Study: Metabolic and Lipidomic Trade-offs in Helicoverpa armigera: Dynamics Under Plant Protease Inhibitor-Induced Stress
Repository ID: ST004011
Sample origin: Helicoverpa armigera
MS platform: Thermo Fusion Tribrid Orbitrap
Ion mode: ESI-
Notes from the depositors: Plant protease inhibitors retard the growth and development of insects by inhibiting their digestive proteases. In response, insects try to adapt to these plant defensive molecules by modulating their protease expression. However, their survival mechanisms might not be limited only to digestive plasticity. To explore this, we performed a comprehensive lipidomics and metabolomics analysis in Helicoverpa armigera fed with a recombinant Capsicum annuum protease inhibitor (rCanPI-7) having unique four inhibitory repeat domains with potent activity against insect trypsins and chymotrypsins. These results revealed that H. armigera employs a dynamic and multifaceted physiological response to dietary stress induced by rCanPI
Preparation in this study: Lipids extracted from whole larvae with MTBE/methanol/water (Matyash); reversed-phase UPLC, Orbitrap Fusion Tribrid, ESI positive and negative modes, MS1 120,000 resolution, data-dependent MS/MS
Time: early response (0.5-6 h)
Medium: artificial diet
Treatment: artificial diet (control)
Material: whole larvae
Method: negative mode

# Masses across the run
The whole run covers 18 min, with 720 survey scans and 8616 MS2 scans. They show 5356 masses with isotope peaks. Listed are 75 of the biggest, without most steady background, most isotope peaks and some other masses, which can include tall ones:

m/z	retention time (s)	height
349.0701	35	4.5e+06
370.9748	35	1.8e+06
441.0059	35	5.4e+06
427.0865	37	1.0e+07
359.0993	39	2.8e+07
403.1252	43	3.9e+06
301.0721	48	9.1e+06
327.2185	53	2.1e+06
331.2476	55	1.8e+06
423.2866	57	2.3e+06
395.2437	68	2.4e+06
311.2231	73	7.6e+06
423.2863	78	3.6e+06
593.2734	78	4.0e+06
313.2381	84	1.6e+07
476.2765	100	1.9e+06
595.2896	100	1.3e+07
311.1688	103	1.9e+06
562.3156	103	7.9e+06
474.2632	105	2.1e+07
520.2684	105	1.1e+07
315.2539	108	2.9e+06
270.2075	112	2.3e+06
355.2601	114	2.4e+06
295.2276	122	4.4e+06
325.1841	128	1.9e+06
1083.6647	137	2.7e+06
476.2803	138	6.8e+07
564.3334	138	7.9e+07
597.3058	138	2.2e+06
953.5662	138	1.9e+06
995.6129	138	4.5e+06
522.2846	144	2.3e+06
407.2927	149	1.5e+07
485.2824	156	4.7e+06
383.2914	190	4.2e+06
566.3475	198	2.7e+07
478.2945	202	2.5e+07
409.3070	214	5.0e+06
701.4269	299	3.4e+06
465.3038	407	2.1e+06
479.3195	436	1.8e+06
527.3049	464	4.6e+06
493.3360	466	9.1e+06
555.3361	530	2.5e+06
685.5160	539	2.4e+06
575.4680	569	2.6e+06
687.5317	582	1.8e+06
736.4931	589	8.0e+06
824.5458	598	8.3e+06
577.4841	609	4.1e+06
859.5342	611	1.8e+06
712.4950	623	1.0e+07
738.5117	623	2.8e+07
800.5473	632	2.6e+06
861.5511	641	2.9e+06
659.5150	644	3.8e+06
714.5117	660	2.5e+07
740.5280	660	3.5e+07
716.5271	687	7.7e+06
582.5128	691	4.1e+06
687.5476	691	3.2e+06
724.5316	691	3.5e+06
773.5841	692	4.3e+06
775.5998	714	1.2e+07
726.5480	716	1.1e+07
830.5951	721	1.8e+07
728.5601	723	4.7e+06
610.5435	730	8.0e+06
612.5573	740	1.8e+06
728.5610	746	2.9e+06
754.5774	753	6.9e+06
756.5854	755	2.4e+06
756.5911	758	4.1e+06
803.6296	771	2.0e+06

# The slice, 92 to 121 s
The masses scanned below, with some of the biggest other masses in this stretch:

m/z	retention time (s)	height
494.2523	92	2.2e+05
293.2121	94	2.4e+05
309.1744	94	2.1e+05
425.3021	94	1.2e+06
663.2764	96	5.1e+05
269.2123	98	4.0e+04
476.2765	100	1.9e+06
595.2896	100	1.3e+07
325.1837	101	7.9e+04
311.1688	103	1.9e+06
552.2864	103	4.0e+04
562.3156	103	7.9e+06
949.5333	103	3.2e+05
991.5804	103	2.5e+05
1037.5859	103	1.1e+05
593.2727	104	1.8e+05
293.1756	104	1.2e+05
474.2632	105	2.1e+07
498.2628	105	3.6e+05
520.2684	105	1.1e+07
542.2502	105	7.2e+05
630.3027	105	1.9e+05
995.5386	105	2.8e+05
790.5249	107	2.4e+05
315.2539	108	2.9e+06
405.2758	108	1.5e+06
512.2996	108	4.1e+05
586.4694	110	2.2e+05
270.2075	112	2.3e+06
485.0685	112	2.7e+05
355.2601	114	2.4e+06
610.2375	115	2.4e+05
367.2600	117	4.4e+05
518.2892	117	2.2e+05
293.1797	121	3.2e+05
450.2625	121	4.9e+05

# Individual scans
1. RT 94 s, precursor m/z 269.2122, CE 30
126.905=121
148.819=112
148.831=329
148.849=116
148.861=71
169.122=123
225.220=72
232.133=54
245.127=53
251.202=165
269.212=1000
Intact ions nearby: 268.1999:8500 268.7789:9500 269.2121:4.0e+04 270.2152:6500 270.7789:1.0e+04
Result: Likely inorganic or metal-containing ion. Estimated probability 0.80.

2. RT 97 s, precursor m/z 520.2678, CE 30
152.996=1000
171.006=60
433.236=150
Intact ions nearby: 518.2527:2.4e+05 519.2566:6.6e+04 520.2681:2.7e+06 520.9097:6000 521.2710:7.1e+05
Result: The ion is C24H43NO9P-. Estimated probability 1.00.
Peak formulas, by exact mass:
  152.996: C3H6O5P-
  171.006: C3H8O6P-
  433.236: C21H38O7P- (loss of C3H5NO2)

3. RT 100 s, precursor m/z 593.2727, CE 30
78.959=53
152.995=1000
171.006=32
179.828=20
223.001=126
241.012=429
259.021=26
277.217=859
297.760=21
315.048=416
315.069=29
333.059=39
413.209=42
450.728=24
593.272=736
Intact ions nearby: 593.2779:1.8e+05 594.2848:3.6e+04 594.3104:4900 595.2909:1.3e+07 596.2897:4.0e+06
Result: lysophosphatidylinositol; LPI 18:3; C27H47O12P; [M-H]-. The chain is known only by its carbons and double bonds.
Peak formulas, by exact mass:
  78.959: O3P-
  152.995: C3H6O5P-
  223.001: C6H8O7P-
  241.012: C6H10O8P-
  277.217: C18H29O2-
  315.048: C9H16O10P-
  413.209: C21H34O6P-
  593.272: C27H46O12P- (precursor)

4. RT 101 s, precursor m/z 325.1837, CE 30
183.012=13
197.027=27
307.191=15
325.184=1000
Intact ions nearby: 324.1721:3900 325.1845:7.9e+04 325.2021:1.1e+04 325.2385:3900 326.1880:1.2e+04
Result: C18H29O3S-; most likely C18H30O3S as [M-H]-. No structure assigned. Estimated probability 0.91.
Peak formulas, by exact mass:
  183.012: C8H7O3S-
  197.027: C9H9O3S-
  325.184: C18H29O3S- (precursor)

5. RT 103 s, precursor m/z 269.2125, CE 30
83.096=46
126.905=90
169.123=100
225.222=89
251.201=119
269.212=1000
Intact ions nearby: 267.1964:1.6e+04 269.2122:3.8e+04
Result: The ion is C16H29O3-. Estimated probability 1.00.
Peak formulas, by exact mass:
  169.123: C10H17O2-
  225.222: C15H29O- (loss of CO2)
  251.201: C16H27O2- (loss of H2O)
  269.212: C16H29O3- (precursor)

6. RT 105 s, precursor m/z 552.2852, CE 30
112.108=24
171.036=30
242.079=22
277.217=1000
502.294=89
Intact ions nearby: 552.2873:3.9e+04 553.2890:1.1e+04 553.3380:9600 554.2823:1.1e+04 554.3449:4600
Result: Ranked ion formulas (unconfirmed): C25H48NO8P2-, score 0.56. If right, neutral C25H49NO8P2, [M-H]-.

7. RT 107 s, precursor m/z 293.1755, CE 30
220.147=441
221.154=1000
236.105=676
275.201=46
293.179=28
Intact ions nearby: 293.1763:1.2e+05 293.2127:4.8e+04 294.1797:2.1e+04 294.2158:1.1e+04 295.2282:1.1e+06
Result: The ion is best explained as C17H25O4-.
Peak formulas, by exact mass:
  220.147: C14H20O2-•
  221.154: C14H21O2- (loss of C3H4O2)
  236.105: C13H16O4-•

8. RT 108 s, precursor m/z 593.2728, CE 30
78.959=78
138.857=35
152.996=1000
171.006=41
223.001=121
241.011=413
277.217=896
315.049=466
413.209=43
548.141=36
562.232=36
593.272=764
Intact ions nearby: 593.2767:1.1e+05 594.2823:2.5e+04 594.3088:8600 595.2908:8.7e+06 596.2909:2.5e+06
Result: LPI 18:3, C27H47O12P, [M-H]-; lysophosphatidylinositol by its class-specific fragments.
Peak formulas, by exact mass:
  78.959: O3P-
  152.996: C3H6O5P-
  171.006: C3H8O6P-
  223.001: C6H8O7P-
  241.011: C6H10O8P-
  277.217: C18H29O2-
  315.049: C9H16O10P-
  413.209: C21H34O6P-
  593.272: C27H46O12P- (precursor)

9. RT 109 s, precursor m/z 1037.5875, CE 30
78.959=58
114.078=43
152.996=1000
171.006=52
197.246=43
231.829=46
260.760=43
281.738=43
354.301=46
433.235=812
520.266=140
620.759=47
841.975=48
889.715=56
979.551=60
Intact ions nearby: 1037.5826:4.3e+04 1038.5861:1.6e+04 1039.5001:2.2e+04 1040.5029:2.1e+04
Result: The ion is C50H91N2O16P2-. This ion alone may not settle the call. Estimated probability 0.93.
Peak formulas, by exact mass:
  78.959: O3P-
  152.996: C3H6O5P-
  171.006: C3H8O6P-
  354.301: C21H40NO3-

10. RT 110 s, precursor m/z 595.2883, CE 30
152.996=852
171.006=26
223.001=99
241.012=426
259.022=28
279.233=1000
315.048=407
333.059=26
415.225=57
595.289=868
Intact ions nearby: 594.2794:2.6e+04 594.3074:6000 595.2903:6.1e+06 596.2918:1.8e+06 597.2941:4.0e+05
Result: LPI 18:2, C27H49O12P, [M-H]-; lysophosphatidylinositol by its class-specific fragments.
Peak formulas, by exact mass:
  152.996: C3H6O5P-
  223.001: C6H8O7P-
  241.012: C6H10O8P-
  279.233: C18H31O2-
  315.048: C9H16O10P-
  415.225: C21H36O6P-
  595.289: C27H48O12P- (precursor)

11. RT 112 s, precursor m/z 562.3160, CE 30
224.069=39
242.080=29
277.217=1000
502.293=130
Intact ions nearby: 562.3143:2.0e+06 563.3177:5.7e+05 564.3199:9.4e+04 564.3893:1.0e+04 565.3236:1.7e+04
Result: LPC 18:3, C26H48NO7P, [M+HCOO]-; lysophosphatidylcholine by its class-specific fragments. The chain is known only by its carbons and double bonds.
Peak formulas, by exact mass:
  277.217: C18H29O2-
  502.293: C25H45NO7P- (loss of C2H4O2)

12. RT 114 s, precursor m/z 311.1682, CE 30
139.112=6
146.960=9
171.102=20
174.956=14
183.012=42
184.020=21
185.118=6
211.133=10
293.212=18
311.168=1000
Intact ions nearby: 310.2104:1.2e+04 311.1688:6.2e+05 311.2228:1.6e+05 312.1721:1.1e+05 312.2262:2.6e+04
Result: C17H27O3S-; most likely C17H28O3S as [M-H]-. No structure assigned. Estimated probability 0.97. Likely class: Benzene and substituted derivatives.
Peak formulas, by exact mass:
  139.112: C9H15O-
  171.102: C9H15O3-
  183.012: C8H7O3S-
  184.020: C8H8O3S-•
  185.118: C10H17O3-
  211.133: C12H19O3-
  311.168: C17H27O3S- (precursor)
Chance of each structure for C17H28O3S [M-H]-:
  8% 4-undecan-2-ylbenzenesulfonic acid, CCCCCCCCCC(C)c1ccc(S(=O)(=O)O)cc1
  6% 4-undecan-3-ylbenzenesulfonic acid, CCCCCCCCC(CC)c1ccc(S(=O)(=O)O)cc1
  86% none of these

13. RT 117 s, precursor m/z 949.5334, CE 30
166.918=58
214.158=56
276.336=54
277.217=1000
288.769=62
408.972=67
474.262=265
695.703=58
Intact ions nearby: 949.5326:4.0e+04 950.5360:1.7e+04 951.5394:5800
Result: This mass peaks at the same time as that of scan 2, and the two masses fit one molecule, C23H42NO7P, as [M+HCOO]- there and [2M-H]- here. So this ion is probably C46H83N2O14P2-.
Peak formulas, by exact mass:
  277.217: C18H29O2-
  474.262: C23H41NO7P-

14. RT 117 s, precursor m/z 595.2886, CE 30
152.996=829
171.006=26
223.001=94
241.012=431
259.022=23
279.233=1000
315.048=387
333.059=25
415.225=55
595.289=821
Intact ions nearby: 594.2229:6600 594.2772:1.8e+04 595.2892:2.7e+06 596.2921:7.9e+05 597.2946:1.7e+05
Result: Lipid: LPI 18:2 (C27H49O12P, [M-H]-). The chain is known only by its carbons and double bonds.
Peak formulas, by exact mass:
  152.996: C3H6O5P-
  223.001: C6H8O7P-
  241.012: C6H10O8P-
  279.233: C18H31O2-
  315.048: C9H16O10P-
  415.225: C21H36O6P-
  595.289: C27H48O12P- (precursor)

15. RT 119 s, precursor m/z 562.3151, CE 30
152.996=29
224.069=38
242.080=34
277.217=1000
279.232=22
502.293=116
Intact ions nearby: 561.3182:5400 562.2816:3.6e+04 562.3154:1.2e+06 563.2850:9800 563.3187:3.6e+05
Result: Level 3: LPC 18:3 | C26H48NO7P | [M+HCOO]-.
Peak formulas, by exact mass:
  277.217: C18H29O2-
  502.293: C25H45NO7P- (loss of C2H4O2)

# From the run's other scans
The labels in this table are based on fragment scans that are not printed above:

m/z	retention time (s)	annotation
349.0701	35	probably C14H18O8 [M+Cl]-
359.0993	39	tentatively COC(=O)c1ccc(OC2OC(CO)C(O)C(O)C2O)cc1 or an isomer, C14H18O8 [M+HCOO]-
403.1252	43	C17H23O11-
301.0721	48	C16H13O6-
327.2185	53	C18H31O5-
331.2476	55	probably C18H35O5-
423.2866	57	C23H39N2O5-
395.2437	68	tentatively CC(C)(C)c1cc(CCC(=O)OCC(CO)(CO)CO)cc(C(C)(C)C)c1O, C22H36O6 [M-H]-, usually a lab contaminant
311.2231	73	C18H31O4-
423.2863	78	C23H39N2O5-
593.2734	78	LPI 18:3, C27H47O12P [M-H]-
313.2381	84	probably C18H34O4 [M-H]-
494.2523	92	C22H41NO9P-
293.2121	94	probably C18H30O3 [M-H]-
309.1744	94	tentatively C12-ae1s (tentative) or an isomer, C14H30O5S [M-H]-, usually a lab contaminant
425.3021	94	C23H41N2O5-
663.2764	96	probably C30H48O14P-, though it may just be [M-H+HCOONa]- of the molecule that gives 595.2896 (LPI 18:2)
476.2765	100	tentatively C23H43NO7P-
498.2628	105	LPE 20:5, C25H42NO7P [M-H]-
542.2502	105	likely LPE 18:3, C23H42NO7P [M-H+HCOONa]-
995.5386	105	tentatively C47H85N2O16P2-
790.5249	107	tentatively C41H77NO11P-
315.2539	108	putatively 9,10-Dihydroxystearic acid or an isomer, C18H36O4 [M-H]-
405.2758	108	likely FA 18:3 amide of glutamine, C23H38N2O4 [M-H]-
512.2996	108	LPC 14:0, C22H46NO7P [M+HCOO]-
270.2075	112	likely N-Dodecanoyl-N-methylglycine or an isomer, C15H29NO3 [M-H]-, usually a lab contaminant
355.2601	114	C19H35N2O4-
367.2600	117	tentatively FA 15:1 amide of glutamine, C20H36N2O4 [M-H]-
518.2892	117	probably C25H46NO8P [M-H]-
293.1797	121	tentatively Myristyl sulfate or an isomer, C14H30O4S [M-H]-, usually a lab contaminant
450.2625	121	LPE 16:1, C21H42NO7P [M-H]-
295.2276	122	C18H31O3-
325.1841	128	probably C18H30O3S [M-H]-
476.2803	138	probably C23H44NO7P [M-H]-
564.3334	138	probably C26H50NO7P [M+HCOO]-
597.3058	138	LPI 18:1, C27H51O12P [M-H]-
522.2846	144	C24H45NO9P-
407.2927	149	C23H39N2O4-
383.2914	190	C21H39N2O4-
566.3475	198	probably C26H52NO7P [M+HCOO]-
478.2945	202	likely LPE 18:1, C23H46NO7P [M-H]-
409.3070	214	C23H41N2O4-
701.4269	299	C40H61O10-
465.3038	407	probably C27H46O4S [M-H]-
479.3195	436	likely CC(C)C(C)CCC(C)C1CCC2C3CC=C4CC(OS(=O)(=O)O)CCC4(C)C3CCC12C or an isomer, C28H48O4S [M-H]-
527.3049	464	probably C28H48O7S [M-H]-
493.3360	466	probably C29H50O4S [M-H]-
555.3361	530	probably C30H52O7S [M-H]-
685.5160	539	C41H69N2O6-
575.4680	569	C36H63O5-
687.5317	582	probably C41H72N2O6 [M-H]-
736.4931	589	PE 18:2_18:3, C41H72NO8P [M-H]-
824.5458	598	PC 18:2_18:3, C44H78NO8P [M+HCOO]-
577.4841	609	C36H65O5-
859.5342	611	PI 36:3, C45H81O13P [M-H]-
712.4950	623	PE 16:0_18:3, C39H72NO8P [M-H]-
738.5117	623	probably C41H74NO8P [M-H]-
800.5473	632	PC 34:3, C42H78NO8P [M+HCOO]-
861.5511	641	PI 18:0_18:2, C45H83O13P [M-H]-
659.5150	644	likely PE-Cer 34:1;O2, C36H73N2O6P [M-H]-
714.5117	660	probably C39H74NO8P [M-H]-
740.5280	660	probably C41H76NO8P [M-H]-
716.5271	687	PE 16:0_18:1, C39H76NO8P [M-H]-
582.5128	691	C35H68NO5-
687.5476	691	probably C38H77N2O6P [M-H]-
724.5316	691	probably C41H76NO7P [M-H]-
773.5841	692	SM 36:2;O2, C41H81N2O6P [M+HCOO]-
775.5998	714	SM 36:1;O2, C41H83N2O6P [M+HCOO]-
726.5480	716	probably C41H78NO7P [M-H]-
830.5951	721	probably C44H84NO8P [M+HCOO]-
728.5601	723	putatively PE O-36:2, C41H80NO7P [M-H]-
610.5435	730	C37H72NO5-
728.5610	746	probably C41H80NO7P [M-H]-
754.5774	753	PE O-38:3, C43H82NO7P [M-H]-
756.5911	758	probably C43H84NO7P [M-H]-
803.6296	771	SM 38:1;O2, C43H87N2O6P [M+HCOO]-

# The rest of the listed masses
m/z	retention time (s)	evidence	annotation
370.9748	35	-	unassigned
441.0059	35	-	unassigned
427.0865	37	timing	probably [M+HCOO+HCOONa]- of the molecule that gives 359.0993 (tentatively COC(=O)c1ccc(OC2OC(CO)C(O)C(O)C2O)cc1 or an isomer)
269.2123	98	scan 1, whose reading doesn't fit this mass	unassigned
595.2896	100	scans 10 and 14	LPI 18:2, C27H49O12P [M-H]-
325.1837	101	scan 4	probably C18H30O3S [M-H]-
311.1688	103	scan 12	probably C17H28O3S [M-H]-
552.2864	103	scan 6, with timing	probably [M+Cl]- of the molecule that gives 562.3156 (LPC 18:3)
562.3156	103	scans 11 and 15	LPC 18:3, C26H48NO7P [M+HCOO]-
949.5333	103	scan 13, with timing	probably [2M-H]- of the molecule that gives 542.2502 (likely LPE 18:3)
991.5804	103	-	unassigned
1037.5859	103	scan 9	probably C50H91N2O16P2-
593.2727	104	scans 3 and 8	LPI 18:3, C27H47O12P [M-H]-
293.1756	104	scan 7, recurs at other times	C17H25O4- (perhaps background, or a peak's tail)
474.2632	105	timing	probably [M-H]- of the molecule that gives 542.2502 (likely LPE 18:3)
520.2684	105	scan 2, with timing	probably [M+HCOO]- of the molecule that gives 542.2502 (likely LPE 18:3)
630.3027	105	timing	probably [M+HCOO+HCOONa]- of the molecule that gives 562.3156 (LPC 18:3)
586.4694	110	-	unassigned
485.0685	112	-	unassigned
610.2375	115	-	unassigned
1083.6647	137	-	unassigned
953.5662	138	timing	probably [2M-H]- of the molecule that gives 476.2803 (C23H44NO7P)
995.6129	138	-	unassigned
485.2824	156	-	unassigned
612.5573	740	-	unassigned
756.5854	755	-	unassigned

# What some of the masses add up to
- At 39 s, 2 masses probably come from one molecule, tentatively COC(=O)c1ccc(OC2OC(CO)C(O)C(O)C2O)cc1 or an isomer (C14H18O8): 359.0993 [M+HCOO]- and 427.0865 [M+HCOO+HCOONa]-.
- At 103 s, 3 masses probably come from one molecule, LPC 18:3 (C26H48NO7P): 562.3156 [M+HCOO]-, 552.2864 [M+Cl]- and 630.3027 [M+HCOO+HCOONa]-.
- At 105 s, 4 masses probably come from one molecule, likely LPE 18:3 (C23H42NO7P): 542.2502 [M-H+HCOONa]-, 474.2632 [M-H]-, 520.2684 [M+HCOO]- and 949.5333 [2M-H]-.
- At 138 s, 2 masses probably come from one molecule, C23H44NO7P: 476.2803 [M-H]- and 953.5662 [2M-H]-.